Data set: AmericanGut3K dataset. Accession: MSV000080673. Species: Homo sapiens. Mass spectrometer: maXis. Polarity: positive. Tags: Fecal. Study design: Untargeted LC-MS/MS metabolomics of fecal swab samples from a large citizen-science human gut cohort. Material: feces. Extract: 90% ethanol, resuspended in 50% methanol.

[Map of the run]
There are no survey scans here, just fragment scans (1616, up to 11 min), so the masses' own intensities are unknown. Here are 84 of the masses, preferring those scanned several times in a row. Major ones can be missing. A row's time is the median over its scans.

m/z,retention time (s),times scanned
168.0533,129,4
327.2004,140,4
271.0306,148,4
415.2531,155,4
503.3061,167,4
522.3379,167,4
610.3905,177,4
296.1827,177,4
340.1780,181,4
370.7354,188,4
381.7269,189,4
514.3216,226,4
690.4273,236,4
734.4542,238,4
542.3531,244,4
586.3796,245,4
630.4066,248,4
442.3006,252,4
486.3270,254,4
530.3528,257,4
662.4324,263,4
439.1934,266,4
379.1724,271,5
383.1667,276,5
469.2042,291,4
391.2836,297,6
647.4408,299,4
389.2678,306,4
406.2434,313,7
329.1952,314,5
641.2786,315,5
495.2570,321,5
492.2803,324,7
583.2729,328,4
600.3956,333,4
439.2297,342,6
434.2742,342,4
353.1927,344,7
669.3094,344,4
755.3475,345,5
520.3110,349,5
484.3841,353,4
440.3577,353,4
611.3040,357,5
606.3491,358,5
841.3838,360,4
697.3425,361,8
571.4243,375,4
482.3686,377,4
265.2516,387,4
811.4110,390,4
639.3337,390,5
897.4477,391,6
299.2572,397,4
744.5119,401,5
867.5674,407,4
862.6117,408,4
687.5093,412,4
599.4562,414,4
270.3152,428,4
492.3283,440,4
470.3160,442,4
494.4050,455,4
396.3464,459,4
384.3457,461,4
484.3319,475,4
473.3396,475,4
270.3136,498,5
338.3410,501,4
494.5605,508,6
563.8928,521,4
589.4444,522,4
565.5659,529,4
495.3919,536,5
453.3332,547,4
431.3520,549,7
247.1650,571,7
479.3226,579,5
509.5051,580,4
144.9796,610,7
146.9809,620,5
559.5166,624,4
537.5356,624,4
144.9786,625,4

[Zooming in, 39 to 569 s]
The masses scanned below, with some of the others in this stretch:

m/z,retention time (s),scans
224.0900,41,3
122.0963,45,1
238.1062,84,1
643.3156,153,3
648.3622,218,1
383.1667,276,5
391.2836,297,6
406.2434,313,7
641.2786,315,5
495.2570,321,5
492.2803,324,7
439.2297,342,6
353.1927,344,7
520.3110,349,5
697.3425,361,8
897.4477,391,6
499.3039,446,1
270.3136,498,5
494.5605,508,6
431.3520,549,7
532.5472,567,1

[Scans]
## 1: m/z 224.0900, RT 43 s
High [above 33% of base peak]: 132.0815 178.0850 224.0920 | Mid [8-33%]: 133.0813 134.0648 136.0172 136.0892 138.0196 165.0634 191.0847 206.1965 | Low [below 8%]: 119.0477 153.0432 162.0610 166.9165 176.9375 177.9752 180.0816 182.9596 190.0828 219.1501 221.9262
Ion formula probably C11H14NO4+. A better scan would help confirm this. (p = 0.60).
Fragment ions: 132.0815 C9H10N+ (C2H4O4 lost); 178.0850 C10H12NO2+ (CH2O2 lost); 224.0920 C11H14NO4+ (precursor)

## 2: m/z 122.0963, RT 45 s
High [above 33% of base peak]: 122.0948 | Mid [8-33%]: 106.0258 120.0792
The ion is C8H12N+. A better scan would help confirm this.

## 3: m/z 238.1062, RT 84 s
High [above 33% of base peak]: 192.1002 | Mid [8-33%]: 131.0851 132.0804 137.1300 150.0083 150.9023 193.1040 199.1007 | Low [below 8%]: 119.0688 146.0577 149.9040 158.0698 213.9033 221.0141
Ion formula probably C12H16NO4+. A better scan would help confirm this.

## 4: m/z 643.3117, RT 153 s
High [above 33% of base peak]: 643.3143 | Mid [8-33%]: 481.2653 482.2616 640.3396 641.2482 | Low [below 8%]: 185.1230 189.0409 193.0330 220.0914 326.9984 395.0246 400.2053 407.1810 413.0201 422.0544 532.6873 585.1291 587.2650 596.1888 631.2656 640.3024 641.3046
Ion formula probably C26H52NaO16+. A better scan would help confirm this.

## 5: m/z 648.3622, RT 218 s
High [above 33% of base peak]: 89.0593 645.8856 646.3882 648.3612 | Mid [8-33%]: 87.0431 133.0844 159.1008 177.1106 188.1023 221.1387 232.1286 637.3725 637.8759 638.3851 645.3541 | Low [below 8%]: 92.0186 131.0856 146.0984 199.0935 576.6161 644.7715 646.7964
By mass alone: 131.0856 C10H11+, 89.0593 C4H9O2+, 87.0431 C4H7O2+. Often a marker: 89.0593 (polyethylene glycol unit); isomers are possible.

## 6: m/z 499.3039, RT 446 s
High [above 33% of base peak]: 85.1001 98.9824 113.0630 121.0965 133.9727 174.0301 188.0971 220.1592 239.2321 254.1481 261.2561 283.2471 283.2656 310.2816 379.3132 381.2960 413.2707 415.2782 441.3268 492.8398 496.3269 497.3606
Ion formula probably C28H44NaO6+. This ion alone may not settle the call.

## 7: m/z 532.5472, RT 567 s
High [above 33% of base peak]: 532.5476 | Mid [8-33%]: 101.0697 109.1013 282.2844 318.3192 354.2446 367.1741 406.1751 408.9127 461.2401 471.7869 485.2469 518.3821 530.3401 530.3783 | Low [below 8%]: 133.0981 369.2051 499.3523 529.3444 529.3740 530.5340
Ion formula probably C36H70NO+. A better scan would help confirm this.

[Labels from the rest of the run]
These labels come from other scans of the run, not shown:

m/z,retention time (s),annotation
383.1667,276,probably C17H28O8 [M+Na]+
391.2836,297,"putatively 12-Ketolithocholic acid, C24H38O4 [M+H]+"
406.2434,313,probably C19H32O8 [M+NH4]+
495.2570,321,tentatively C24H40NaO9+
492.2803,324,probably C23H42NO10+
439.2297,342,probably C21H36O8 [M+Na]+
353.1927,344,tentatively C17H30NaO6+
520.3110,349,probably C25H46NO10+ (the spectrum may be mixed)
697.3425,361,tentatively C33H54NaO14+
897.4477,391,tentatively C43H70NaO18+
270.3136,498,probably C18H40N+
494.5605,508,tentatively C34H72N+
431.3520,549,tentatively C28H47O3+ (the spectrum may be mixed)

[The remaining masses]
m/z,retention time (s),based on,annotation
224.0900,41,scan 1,tentatively C11H14NO4+
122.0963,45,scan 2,probably C8H12N+
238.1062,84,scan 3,tentatively C12H16NO4+
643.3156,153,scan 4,tentatively C26H52NaO16+
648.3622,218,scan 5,unknown
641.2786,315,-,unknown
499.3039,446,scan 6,tentatively C28H44NaO6+
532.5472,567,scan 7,tentatively C36H70NO+